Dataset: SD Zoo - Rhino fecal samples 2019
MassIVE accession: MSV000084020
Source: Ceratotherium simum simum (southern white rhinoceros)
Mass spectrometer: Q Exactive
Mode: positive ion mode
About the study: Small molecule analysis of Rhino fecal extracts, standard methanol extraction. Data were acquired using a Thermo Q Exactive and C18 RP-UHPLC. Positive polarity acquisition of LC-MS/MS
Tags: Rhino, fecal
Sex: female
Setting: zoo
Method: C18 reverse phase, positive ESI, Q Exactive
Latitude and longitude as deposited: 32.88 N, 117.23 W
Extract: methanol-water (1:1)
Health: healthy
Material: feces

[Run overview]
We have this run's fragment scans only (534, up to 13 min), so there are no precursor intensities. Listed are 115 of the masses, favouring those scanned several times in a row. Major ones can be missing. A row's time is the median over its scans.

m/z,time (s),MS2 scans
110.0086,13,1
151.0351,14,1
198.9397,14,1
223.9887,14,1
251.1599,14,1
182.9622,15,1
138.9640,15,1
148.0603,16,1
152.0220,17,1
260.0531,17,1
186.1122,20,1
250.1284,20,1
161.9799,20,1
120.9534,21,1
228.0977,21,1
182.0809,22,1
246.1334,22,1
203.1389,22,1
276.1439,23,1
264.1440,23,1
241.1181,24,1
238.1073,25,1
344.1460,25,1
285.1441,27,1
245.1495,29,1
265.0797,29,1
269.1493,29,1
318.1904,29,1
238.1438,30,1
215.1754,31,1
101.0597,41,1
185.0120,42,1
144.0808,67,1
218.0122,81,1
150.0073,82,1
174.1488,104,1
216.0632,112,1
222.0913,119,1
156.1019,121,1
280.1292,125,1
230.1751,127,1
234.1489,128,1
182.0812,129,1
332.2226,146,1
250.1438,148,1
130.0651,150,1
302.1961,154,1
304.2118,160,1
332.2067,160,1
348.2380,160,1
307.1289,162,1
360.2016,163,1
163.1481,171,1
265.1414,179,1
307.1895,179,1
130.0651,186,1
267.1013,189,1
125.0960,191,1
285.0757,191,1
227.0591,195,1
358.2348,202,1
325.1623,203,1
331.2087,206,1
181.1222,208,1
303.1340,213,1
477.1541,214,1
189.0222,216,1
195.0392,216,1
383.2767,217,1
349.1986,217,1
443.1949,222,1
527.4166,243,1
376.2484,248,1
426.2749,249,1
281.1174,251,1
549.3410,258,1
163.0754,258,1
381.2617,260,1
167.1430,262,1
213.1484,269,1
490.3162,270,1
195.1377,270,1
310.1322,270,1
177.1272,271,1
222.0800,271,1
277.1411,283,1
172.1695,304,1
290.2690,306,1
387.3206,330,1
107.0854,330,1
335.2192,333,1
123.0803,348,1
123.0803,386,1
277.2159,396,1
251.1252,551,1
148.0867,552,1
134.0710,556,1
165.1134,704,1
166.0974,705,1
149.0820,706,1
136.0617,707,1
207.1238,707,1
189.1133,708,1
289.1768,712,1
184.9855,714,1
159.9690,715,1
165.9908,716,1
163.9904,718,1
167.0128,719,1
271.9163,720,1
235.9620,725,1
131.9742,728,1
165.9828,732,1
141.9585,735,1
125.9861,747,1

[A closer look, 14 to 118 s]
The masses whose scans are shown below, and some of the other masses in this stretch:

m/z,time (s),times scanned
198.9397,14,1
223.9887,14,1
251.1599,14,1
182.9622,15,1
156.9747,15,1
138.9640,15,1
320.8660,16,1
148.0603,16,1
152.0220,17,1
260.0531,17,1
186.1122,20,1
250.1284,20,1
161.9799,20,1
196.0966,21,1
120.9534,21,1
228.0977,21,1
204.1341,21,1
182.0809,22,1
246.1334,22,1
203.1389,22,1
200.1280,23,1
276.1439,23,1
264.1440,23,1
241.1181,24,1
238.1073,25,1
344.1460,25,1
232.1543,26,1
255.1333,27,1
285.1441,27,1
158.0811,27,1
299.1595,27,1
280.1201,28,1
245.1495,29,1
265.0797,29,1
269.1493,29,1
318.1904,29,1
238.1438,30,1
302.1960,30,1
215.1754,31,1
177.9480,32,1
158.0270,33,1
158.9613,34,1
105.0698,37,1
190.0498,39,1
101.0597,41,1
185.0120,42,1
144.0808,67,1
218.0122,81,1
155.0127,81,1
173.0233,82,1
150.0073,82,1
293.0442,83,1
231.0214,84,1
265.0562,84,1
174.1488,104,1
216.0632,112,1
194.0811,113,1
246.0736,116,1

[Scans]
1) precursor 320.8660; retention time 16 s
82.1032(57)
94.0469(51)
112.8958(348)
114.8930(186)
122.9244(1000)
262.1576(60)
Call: Reads as inorganic or metal-containing ion.

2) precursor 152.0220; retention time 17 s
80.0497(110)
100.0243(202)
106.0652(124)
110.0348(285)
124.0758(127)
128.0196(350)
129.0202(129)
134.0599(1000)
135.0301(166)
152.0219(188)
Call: Tentative composition C4H7KN3O+. This ion alone may not settle the call.

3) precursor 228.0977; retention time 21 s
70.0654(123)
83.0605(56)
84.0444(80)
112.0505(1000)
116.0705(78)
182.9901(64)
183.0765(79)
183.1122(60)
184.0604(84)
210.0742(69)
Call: [M+H]+ of C9H13N3O4; best candidate, uncertain: Deoxycytidine, N=c1ccn(C2CC(O)C(CO)O2)c(O)n1. This spectrum alone may not be enough to confirm it.
Structure candidates for C9H13N3O4 [M+H]+, most likely first: 0.55 Deoxycytidine, N=c1ccn(C2CC(O)C(CO)O2)c(O)n1; 0.45 something else
Peak formulas, by exact mass: 70.0654 C4H8N+; 83.0605 C4H7N2+; 84.0444 C4H6NO+; 112.0505 C4H6N3O+; 116.0705 C5H10NO2+; 183.0765 C8H11N2O3+; 184.0604 C8H10NO4+

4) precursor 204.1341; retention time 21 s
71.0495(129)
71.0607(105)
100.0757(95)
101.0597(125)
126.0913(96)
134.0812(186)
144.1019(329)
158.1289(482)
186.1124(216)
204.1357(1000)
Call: Ion C8H18N3O3+, likely [M+H]+ of C8H17N3O3; structure open.
Peak formulas, by exact mass: 71.0495 C4H7O+; 71.0607 C3H7N2+; 100.0757 C5H10NO+; 101.0597 C5H9O2+; 126.0913 C7H12NO+; 134.0812 C5H12NO3+; 144.1019 C7H14NO2+; 158.1289 C7H16N3O+; 204.1357 C8H18N3O3+ (precursor)

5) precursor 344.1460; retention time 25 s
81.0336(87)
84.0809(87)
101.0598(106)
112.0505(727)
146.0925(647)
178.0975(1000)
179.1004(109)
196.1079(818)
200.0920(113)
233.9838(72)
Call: Small ions: 146.0925 C5H12N3O2+, 112.0505 C4H6N3O+, 101.0598 C5H9O2+, 84.0809 C5H10N+, 81.0336 C5H5O+. Ranked ion formulas (unconfirmed): C15H26N3O2S2+ 0.41; C14H22N3O7+ 0.08. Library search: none.

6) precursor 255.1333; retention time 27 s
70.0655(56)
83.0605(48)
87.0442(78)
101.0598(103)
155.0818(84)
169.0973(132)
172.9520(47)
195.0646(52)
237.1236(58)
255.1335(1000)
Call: Composition C12H19N2O4+; not identified further. A better scan would help confirm this.
Peak formulas, by exact mass: 70.0655 C4H8N+; 83.0605 C4H7N2+; 87.0442 C4H7O2+; 101.0598 C5H9O2+; 155.0818 C7H11N2O2+; 169.0973 C8H13N2O2+; 195.0646 C10H11O4+; 237.1236 C12H17N2O3+; 255.1335 C12H19N2O4+ (precursor)

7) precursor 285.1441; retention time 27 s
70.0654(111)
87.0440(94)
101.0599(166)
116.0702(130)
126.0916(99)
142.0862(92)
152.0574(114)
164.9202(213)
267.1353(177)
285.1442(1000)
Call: Tentative composition C13H21N2O5+. A better scan would help confirm this.
Peak formulas, by exact mass: 70.0654 C4H8N+; 87.0440 C4H7O2+; 101.0599 C5H9O2+; 116.0702 C5H10NO2+; 126.0916 C7H12NO+; 142.0862 C7H12NO2+; 152.0574 C7H8N2O2+•; 285.1442 C13H21N2O5+ (precursor)

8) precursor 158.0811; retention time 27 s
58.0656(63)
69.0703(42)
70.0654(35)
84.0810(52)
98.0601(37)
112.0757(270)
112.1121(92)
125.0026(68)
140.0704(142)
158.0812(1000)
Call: Ion C7H12NO3+, likely [M+H]+ of C7H11NO3; structure open.
Peak formulas, by exact mass: 58.0656 C3H8N+; 69.0703 C5H9+; 70.0654 C4H8N+; 84.0810 C5H10N+; 98.0601 C5H8NO+; 112.0757 C6H10NO+; 140.0704 C7H10NO2+; 158.0812 C7H12NO3+ (precursor)

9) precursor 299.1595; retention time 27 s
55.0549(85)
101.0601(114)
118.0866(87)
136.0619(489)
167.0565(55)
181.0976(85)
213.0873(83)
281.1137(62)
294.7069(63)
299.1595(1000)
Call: Composition C14H23N2O5+; not identified further. A better scan would help confirm this.

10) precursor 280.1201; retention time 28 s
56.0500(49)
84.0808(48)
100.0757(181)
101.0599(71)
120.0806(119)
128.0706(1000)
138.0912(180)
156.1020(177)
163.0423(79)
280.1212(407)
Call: Small ions: 156.1020 C8H14NO2+, 138.0912 C8H12NO+, 128.0706 C6H10NO2+, 120.0806 C8H10N+, 101.0599 C5H9O2+, 100.0757 C5H10NO+. No formula scored well. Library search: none.

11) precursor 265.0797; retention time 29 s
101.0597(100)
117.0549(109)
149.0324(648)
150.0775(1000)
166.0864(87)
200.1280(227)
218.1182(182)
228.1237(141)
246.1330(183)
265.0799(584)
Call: Composition C10H14N2NaO5+; not identified further.

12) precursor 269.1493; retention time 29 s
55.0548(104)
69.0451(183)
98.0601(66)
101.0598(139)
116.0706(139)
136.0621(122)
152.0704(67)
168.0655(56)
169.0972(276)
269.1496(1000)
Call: Tentative composition C13H21N2O4+. A better scan would help confirm this.
Peak formulas, by exact mass: 55.0548 C4H7+; 69.0451 C3H5N2+; 98.0601 C5H8NO+; 101.0598 C5H9O2+; 116.0706 C5H10NO2+; 152.0704 C8H10NO2+; 168.0655 C8H10NO3+; 169.0972 C8H13N2O2+; 269.1496 C13H21N2O4+ (precursor)

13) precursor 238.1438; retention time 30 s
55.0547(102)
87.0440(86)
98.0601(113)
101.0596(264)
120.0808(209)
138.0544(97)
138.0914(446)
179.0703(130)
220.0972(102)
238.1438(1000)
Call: Ion C13H20NO3+, likely [M+H]+ of C13H19NO3; structure open.
Structure candidates for C13H19NO3 [M+H]+, most likely first: 0.38 7-Angelylretronecine, CC=C(C)C(=O)OC1CCN2CC=C(CO)C12; 0.07 CC=C(C)C(=O)OCC1=CCN2CCC(O)C12; 0.06 CC=C(C)C(=O)OCC1=CCN2CC(O)CC12; 0.05 CC=C(C)C(=O)OC1CC2C(CO)=CCN2C1; 0.44 something else
Peak formulas, by exact mass: 55.0547 C4H7+; 87.0440 C4H7O2+; 98.0601 C5H8NO+; 101.0596 C5H9O2+; 120.0808 C8H10N+; 138.0544 C7H8NO2+; 138.0914 C8H12NO+; 179.0703 C10H11O3+; 238.1438 C13H20NO3+ (precursor)

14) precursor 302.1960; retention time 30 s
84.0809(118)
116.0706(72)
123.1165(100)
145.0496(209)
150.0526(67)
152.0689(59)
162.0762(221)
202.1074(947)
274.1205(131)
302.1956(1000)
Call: Likely CC1(C)CC(O)CC(C)(C)N1CCOC(=O)CCC(=O)O (C15H27NO5, [M+H]+).
Structure candidates for C15H27NO5 [M+H]+, most likely first: 0.71 CC1(C)CC(O)CC(C)(C)N1CCOC(=O)CCC(=O)O; 0.29 something else
Peak formulas, by exact mass: 84.0809 C5H10N+ tetrahydropyridinium (piperidine type); 116.0706 C5H10NO2+; 123.1165 C9H15+; 145.0496 C6H9O4+ (piece *CCOC(=O)CCC(=O)O); 162.0762 C6H12NO4+; 202.1074 C9H16NO4+; 302.1956 C15H28NO5+ (precursor)

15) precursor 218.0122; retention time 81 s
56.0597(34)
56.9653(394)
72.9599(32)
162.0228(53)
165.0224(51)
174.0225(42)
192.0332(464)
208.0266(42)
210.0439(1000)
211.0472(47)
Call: Likely calcium adduct ion: CaC9H8NO3+.

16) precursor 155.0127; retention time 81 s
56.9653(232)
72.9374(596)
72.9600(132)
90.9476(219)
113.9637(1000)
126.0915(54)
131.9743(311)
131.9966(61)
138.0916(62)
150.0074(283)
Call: Reads as inorganic or metal-containing ion.

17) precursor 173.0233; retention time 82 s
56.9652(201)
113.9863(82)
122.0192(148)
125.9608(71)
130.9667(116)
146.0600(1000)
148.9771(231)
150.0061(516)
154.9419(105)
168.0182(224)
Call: Likely calcium adduct ion: CaC4H9N2O3+.

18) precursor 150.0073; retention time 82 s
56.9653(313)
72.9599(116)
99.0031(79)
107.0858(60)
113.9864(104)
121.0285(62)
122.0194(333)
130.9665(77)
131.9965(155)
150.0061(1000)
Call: Precursor loses H2O to 131.9965, 2 H2O to 113.9864. No formula scored well. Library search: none.

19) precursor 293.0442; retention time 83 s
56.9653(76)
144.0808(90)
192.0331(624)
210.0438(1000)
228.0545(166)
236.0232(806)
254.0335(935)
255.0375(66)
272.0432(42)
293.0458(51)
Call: Likely calcium adduct ion: CaC11H13N2O5+.

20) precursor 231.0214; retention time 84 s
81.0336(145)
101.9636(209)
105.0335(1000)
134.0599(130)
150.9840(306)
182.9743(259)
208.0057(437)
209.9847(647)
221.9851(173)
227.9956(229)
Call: No formula scored well. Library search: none.

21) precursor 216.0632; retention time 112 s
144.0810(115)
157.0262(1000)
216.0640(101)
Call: Tentative composition C10H11NNaO3+. A better scan would help confirm this.
Peak formulas, by exact mass: 157.0262 C8H6NaO2+; 216.0640 C10H11NNaO3+ (precursor)

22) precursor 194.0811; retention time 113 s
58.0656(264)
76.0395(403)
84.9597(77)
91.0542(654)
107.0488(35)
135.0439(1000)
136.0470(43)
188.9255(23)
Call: Likely Phenylacetylglycine, O=C(O)CNC(=O)Cc1ccccc1 (C10H11NO3, [M+H]+).
Structure candidates for C10H11NO3 [M+H]+, most likely first: 0.90 Phenylacetylglycine, O=C(O)CNC(=O)Cc1ccccc1; 0.10 something else
Peak formulas, by exact mass: 58.0656 C3H8N+; 76.0395 C2H6NO2+; 91.0542 C7H7+ benzyl/tropylium; 135.0439 C8H7O2+

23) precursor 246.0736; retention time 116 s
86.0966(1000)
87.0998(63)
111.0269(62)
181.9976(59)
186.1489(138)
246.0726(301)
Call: Small ions: 86.0966 C5H12N+. Commonly read as 86.0966 (leucine or isoleucine immonium), though other structures fit. Ranked ion formulas (unconfirmed): C6H17NO7P+ 0.29. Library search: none.

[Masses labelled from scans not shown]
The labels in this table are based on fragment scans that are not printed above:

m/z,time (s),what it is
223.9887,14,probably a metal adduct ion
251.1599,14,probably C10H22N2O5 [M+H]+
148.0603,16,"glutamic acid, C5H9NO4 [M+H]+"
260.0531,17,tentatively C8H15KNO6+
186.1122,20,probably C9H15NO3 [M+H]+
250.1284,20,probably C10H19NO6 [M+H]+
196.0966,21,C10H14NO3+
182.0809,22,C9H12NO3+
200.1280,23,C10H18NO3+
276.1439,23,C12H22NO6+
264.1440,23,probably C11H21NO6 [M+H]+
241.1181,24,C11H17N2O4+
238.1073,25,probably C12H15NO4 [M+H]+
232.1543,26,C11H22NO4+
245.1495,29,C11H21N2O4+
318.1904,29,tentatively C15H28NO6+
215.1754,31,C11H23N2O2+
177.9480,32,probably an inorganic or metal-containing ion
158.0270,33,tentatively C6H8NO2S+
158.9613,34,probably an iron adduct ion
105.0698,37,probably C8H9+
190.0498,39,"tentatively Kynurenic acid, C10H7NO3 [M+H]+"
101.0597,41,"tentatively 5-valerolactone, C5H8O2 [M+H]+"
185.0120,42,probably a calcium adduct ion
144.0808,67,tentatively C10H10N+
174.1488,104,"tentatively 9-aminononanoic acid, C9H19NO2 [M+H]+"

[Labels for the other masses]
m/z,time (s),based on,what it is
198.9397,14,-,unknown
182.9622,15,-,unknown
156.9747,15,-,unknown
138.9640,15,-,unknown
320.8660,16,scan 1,probably an inorganic or metal-containing ion
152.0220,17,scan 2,tentatively C4H7KN3O+
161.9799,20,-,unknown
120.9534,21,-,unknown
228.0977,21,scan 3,"tentatively Deoxycytidine, C9H13N3O4 [M+H]+"
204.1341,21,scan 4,probably C8H17N3O3 [M+H]+
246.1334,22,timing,probably [M+H-H2O]+ of the molecule that gives 264.1440 (C11H21NO6)
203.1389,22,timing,probably [M+NH4]+ of the molecule that gives 186.1122 (C9H15NO3)
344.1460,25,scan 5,unknown
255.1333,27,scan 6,probably C12H19N2O4+
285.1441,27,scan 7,tentatively C13H21N2O5+
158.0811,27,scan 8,probably C7H11NO3 [M+H]+
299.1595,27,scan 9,probably C14H23N2O5+
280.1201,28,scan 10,unknown
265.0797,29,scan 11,probably C10H14N2NaO5+
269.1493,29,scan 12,tentatively C13H21N2O4+
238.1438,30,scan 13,probably C13H19NO3 [M+H]+
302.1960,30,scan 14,"likely CC1(C)CC(O)CC(C)(C)N1CCOC(=O)CCC(=O)O, C15H27NO5 [M+H]+, usually a lab contaminant"
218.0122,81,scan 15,probably a calcium adduct ion
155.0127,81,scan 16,probably an inorganic or metal-containing ion
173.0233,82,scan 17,probably a calcium adduct ion
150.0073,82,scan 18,unknown
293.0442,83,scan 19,probably a calcium adduct ion
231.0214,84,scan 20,unknown
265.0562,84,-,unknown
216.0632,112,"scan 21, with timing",probably [M+Na]+ of the molecule that gives 194.0811 (likely Phenylacetylglycine)
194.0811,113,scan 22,"likely Phenylacetylglycine, C10H11NO3 [M+H]+"
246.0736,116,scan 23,unknown

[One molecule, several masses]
- At 20 s, 2 masses probably come from one molecule, C9H15NO3: 186.1122 [M+H]+ and 203.1389 [M+NH4]+.
- At 23 s, 2 masses probably come from one molecule, C11H21NO6: 264.1440 [M+H]+ and 246.1334 [M+H-H2O]+.
- At 113 s, 2 masses probably come from one molecule, likely Phenylacetylglycine (C10H11NO3): 194.0811 [M+H]+ and 216.0632 [M+Na]+.